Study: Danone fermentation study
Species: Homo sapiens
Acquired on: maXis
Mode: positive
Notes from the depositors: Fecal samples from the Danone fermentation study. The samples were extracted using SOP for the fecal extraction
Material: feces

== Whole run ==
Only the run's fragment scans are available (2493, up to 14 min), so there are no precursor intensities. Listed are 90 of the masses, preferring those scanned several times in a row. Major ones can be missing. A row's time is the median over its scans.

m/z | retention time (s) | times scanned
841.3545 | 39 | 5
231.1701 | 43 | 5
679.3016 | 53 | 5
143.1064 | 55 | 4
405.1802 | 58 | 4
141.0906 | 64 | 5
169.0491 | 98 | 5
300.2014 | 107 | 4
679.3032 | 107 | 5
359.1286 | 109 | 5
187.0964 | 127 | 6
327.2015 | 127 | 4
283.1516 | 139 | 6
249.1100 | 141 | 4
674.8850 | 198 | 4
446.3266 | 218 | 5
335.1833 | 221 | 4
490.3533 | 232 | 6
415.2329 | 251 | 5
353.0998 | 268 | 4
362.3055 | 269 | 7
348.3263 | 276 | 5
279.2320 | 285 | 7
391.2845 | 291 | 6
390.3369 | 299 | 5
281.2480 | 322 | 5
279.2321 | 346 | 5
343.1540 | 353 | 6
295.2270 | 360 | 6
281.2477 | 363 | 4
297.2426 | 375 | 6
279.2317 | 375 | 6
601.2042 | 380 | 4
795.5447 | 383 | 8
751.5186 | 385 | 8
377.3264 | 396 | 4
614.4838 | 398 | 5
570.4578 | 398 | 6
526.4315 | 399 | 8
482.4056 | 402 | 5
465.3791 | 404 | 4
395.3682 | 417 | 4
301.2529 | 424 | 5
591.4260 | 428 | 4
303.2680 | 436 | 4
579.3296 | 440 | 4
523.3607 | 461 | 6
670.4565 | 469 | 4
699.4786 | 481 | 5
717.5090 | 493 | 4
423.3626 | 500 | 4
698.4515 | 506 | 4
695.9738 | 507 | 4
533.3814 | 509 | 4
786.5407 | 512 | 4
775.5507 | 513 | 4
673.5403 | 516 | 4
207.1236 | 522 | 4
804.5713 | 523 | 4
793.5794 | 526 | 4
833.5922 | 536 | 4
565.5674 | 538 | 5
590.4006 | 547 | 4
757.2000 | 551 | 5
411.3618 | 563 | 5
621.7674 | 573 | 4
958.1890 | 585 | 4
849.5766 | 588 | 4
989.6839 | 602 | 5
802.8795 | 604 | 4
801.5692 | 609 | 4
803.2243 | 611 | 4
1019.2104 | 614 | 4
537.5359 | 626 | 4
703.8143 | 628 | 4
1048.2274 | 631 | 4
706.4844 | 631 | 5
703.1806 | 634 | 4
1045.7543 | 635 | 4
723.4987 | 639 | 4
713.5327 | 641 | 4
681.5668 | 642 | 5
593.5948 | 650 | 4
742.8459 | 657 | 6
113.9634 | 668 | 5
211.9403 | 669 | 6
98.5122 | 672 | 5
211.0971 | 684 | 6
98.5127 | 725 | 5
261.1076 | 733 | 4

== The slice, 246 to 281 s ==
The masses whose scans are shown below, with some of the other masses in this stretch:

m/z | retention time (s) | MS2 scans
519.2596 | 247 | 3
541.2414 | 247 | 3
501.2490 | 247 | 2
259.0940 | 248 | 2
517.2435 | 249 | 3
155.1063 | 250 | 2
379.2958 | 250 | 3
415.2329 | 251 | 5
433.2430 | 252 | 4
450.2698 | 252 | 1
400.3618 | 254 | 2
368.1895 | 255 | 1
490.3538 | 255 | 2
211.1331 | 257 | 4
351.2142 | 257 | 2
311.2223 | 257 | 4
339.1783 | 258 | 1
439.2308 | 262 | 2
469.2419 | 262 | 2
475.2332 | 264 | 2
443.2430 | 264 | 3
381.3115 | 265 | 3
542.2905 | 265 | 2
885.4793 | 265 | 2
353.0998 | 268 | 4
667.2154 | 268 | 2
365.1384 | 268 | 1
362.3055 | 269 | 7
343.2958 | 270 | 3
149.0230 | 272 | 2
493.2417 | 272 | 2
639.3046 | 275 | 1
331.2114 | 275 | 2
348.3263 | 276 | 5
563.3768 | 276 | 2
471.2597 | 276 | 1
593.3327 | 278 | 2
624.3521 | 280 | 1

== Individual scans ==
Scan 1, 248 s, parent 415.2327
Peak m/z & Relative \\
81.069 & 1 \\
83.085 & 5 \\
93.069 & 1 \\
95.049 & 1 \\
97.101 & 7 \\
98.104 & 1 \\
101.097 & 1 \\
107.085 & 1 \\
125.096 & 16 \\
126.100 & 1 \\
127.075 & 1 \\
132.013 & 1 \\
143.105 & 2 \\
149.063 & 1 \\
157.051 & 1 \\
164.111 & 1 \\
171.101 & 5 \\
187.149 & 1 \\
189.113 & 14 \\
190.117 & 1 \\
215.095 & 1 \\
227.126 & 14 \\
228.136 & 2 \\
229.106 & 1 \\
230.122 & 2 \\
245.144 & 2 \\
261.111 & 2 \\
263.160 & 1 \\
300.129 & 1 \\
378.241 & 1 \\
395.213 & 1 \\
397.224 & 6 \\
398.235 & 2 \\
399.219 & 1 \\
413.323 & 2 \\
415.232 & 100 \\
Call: Ion formula C21H35O8+; adduct and structure open. This ion alone may not settle the call.

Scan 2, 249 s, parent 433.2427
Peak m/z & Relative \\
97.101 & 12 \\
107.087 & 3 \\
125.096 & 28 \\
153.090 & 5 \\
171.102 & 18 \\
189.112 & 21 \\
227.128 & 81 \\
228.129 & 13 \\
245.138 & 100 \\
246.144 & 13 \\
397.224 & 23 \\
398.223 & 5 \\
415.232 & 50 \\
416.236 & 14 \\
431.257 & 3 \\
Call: Best ion formula, uncertain: C21H37O9+.
Assigned peaks: 415.232 C21H35O8+ (loss of H2O) | 245.138 C12H21O5+ | 227.128 C12H19O4+ | 189.112 C9H17O4+ | 171.102 C9H15O3+ | 153.090 C9H13O2+ | 125.096 C8H13O+ | 97.101 C7H13+

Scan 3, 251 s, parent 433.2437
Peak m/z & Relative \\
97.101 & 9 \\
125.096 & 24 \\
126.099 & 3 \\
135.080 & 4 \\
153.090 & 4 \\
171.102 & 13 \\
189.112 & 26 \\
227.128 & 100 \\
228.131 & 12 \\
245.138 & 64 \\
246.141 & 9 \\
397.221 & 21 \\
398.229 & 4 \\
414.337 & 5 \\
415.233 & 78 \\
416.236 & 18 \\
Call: Best ion formula, uncertain: C21H37O9+.
Assigned peaks: 415.233 C21H35O8+ (loss of H2O) | 397.221 C21H33O7+ (loss of 2 H2O) | 245.138 C12H21O5+ | 227.128 C12H19O4+ | 189.112 C9H17O4+ | 171.102 C9H15O3+ | 153.090 C9H13O2+ | 125.096 C8H13O+ | 97.101 C7H13+

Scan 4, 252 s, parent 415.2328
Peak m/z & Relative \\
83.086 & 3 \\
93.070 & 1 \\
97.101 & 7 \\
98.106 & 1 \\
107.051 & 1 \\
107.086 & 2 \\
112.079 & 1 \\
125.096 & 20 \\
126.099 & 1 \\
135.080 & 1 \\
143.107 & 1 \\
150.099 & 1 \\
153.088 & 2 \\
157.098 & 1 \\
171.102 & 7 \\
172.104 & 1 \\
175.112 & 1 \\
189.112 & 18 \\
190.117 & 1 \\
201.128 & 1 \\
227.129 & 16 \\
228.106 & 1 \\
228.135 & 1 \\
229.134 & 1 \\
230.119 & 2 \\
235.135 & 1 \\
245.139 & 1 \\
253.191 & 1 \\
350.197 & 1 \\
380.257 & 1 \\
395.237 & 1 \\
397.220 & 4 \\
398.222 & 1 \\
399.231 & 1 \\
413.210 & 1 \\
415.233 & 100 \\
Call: Ion formula C21H35O8+; adduct and structure open. Estimated probability 0.96.
Assigned peaks: 415.233 C21H35O8+ precursor | 189.112 C9H17O4+ | 175.112 C12H15O+ | 171.102 C9H15O3+ | 135.080 C9H11O+ | 125.096 C8H13O+ | 107.086 C8H11+ | 97.101 C7H13+ | 83.086 C6H11+

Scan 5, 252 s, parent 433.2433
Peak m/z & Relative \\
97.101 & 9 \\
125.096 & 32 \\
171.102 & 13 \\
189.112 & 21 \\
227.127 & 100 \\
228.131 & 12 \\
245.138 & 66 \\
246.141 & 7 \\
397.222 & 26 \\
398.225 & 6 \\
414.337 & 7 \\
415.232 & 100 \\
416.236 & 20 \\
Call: Best ion formula, uncertain: C21H37O9+.
Assigned peaks: 415.232 C21H35O8+ (loss of H2O) | 397.222 C21H33O7+ (loss of 2 H2O) | 245.138 C12H21O5+ | 227.127 C12H19O4+ | 189.112 C9H17O4+ | 171.102 C9H15O3+ | 125.096 C8H13O+ | 97.101 C7H13+

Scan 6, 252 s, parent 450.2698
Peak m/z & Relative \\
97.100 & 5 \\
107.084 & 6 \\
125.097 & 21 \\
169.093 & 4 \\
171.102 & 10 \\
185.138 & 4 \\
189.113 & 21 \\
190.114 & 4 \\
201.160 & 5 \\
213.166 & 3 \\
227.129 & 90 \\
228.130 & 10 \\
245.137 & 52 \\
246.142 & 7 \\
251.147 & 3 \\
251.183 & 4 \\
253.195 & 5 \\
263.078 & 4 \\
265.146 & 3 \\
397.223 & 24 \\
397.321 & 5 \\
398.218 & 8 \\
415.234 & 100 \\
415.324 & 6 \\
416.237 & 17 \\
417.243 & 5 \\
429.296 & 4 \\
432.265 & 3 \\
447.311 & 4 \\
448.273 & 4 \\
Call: Ion formula C21H40NO9+; adduct and structure open. A better scan would help confirm this.

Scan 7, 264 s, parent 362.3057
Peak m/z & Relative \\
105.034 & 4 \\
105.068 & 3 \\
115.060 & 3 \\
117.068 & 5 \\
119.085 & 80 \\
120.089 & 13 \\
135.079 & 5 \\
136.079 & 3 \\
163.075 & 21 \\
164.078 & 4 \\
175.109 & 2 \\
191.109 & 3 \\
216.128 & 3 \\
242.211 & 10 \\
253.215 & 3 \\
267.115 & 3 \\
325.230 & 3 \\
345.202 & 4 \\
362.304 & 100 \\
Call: Ion formula C23H40NO2+; adduct and structure open. Estimated probability 0.92.
Assigned peaks: 362.304 C23H40NO2+ precursor | 242.211 C14H28NO2+ | 163.075 C10H11O2+ | 135.079 C9H11O+ | 119.085 C9H11+ | 105.034 C7H5O+

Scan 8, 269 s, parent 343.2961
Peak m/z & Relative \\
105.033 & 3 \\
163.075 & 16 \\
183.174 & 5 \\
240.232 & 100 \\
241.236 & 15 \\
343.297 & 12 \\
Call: Ion formula C19H39N2O3+; adduct and structure open. Estimated probability 1.00. Likely class: Carboxylic acids and derivatives.
Assigned peaks: 343.297 C19H39N2O3+ precursor | 240.232 C15H30NO+ | 183.174 C12H23O+ | 163.075 C10H11O2+

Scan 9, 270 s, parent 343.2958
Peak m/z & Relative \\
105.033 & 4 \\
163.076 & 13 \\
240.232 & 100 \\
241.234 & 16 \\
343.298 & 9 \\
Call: Ion formula C19H39N2O3+; adduct and structure open. Estimated probability 1.00. Likely class: Carboxylic acids and derivatives.
Assigned peaks: 343.298 C19H39N2O3+ precursor | 240.232 C15H30NO+ | 105.033 C7H5O+

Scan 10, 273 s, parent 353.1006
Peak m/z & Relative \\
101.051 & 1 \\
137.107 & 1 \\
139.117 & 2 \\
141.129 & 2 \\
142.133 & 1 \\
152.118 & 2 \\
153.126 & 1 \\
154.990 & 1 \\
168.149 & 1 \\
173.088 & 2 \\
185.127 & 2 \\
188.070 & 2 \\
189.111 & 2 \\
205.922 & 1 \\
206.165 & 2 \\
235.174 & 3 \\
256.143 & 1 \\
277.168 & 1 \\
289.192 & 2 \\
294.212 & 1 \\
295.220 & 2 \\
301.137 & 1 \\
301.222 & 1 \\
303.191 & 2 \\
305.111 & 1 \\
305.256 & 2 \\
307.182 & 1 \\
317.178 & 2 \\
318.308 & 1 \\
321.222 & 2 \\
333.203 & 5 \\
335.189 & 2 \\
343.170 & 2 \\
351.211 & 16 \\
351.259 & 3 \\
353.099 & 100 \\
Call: Best ion formula, uncertain: C18H18NaO6+. A better scan would help confirm this.

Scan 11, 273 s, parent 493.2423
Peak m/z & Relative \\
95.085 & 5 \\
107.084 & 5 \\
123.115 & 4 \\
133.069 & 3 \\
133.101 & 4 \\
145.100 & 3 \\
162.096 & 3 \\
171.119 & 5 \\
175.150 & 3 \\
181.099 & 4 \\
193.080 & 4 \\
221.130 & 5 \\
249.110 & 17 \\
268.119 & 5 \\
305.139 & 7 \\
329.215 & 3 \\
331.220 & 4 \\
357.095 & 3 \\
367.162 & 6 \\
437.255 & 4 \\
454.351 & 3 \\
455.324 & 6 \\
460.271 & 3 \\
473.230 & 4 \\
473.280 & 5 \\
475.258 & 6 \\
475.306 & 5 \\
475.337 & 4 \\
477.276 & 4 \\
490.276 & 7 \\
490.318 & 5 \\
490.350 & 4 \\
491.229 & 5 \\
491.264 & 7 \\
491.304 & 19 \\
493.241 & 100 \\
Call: Low-mass fragments fit 145.100 C11H13+, 133.101 C10H13+, 95.085 C7H11+.

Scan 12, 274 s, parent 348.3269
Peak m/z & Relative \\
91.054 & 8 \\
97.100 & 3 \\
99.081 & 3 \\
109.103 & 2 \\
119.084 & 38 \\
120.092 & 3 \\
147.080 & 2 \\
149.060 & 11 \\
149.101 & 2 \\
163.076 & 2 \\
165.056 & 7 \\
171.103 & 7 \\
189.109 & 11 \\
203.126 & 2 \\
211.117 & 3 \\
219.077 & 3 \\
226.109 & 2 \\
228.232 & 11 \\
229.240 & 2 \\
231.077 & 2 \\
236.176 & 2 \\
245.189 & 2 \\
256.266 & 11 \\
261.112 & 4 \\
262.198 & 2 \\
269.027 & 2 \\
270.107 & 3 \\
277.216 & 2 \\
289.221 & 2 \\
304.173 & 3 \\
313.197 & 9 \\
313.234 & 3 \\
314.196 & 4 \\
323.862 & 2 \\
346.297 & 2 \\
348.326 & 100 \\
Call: Best ion formula, uncertain: C23H42NO+. A better scan would help confirm this.

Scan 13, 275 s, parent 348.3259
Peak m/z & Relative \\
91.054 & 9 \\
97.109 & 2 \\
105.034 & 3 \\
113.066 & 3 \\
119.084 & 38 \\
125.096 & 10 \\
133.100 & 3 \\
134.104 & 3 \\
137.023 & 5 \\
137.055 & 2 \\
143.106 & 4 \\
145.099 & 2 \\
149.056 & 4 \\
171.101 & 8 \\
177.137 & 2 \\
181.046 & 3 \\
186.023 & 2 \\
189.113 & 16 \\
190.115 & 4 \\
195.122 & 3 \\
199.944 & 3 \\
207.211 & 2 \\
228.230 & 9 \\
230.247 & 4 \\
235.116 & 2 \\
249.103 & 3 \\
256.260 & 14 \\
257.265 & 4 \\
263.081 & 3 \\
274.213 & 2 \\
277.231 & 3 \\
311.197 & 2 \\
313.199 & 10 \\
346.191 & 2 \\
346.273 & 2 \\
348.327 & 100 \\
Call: Best ion formula, uncertain: C23H42NO+. A better scan would help confirm this.

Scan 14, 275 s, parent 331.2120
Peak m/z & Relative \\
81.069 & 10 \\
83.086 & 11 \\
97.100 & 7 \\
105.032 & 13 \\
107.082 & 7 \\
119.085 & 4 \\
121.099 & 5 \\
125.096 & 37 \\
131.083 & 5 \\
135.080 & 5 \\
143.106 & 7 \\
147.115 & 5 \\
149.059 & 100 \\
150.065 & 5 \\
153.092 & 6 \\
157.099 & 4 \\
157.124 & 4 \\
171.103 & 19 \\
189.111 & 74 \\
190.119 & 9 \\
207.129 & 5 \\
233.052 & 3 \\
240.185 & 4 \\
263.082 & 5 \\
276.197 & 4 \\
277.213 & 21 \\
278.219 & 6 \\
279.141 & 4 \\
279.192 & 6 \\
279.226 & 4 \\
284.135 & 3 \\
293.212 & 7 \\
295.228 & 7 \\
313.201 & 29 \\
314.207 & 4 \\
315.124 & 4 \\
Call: Best ion formula, uncertain: C17H31O6+. This ion alone may not settle the call. Estimated probability 0.72.
Assigned peaks: 313.201 C17H29O5+ (loss of H2O) | 153.092 C9H13O2+ | 149.059 C9H9O2+ | 143.106 C8H15O2+ | 135.080 C9H11O+ | 125.096 C8H13O+ | 119.085 C9H11+ | 105.032 C7H5O+ | 81.069 C6H9+

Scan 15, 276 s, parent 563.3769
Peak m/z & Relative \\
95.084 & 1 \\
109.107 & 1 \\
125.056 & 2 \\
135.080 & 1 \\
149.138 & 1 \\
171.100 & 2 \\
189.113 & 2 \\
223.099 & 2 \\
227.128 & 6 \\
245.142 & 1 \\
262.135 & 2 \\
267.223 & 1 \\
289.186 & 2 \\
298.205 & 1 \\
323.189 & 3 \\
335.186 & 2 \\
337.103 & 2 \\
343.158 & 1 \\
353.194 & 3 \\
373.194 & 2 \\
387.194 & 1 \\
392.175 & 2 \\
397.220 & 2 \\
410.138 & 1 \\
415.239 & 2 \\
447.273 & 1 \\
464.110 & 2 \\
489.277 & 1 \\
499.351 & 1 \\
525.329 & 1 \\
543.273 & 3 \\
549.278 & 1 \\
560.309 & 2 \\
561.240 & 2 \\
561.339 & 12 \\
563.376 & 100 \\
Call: Ion formula C27H56NaO10+; adduct and structure open. This ion alone may not settle the call.

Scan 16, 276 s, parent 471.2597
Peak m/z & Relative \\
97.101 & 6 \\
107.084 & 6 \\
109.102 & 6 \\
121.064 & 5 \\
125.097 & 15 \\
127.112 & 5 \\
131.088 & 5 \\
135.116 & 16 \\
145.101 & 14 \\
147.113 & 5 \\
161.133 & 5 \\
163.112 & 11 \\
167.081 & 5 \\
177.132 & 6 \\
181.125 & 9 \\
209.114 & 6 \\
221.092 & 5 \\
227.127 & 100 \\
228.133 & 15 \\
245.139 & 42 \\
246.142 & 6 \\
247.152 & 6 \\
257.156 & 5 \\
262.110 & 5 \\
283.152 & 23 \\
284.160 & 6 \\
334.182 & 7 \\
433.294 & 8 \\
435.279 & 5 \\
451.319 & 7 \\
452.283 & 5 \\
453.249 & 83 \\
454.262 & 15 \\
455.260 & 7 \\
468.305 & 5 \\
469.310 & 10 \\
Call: Best ion formula, uncertain: C24H39O9+. A better scan would help confirm this. Estimated probability 0.81.
Assigned peaks: 453.249 C24H37O8+ (loss of H2O) | 227.127 C12H19O4+ | 163.112 C11H15O+ | 161.133 C12H17+ | 145.101 C11H13+ | 135.116 C10H15+ | 127.112 C8H15O+ | 125.097 C8H13O+ | 121.064 C8H9O+ | 109.102 C8H13+ | 97.101 C7H13+

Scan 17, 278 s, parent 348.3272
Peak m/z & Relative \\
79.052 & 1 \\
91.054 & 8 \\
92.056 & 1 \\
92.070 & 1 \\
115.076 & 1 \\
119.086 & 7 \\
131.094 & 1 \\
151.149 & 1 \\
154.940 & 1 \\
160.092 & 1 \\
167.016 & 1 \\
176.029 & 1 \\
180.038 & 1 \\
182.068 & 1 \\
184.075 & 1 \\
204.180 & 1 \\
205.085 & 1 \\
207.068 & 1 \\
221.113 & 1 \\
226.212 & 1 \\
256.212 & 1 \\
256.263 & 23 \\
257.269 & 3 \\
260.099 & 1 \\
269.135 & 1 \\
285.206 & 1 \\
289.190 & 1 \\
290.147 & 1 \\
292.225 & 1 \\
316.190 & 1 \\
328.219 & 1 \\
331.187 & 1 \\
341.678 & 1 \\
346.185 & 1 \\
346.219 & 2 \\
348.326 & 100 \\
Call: Best ion formula, uncertain: C23H42NO+. A better scan would help confirm this. Estimated probability 0.82.
Assigned peaks: 348.326 C23H42NO+ precursor | 256.263 C16H34NO+ (loss of C7H8) | 119.086 C9H11+ | 91.054 C7H7+

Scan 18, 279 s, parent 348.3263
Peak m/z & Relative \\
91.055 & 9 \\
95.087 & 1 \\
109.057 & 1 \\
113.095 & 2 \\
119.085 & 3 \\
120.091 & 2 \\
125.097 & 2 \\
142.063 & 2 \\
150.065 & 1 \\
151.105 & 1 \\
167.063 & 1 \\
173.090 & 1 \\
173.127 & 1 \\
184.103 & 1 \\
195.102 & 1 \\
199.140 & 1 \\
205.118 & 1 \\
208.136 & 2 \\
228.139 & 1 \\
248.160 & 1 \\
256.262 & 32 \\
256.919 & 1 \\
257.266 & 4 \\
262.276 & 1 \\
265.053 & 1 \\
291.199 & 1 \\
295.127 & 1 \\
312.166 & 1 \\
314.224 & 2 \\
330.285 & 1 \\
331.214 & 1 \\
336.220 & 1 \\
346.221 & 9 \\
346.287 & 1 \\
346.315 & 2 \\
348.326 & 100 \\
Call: Best ion formula, uncertain: C23H42NO+. Estimated probability 0.86. Likely class: Benzene and substituted derivatives.
Assigned peaks: 348.326 C23H42NO+ precursor | 256.262 C16H34NO+ (loss of C7H8) | 125.097 C8H13O+ | 119.085 C9H11+ | 113.095 C7H13O+

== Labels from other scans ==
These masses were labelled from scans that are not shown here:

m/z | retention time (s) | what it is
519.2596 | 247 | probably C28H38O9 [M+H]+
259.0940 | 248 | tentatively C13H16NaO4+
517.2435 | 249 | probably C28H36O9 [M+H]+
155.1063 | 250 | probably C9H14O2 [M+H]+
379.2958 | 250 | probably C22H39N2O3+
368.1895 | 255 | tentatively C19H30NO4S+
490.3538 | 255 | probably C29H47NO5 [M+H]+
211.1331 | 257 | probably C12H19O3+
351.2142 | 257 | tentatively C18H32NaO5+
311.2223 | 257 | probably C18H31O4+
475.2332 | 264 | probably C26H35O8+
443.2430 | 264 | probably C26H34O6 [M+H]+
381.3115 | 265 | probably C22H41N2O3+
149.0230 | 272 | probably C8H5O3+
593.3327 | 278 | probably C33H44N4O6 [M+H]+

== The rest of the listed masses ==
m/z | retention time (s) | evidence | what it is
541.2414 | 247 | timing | probably [M+Na]+ of the molecule that gives 519.2596 (C28H38O9)
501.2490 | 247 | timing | probably [M+H-H2O]+ of the molecule that gives 519.2596 (C28H38O9)
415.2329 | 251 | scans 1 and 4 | probably C21H35O8+
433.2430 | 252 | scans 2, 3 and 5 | tentatively C21H37O9+
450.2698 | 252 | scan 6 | probably C21H40NO9+
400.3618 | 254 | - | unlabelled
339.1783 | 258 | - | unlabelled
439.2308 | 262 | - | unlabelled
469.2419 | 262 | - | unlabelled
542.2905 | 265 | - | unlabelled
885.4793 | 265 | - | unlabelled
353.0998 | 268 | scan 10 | tentatively C18H18NaO6+
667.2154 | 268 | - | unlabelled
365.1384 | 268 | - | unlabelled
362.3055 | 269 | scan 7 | C23H40NO2+
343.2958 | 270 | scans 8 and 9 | C19H39N2O3+
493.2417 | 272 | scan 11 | unlabelled
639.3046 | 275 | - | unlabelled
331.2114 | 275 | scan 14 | tentatively C17H31O6+
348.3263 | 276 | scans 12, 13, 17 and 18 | tentatively C23H42NO+
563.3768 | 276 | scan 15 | probably C27H56NaO10+
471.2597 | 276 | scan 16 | tentatively C24H39O9+
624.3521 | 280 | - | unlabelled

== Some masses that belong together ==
- At 247 s, 3 masses probably come from one molecule, C28H38O9: 519.2596 [M+H]+, 541.2414 [M+Na]+ and 501.2490 [M+H-H2O]+.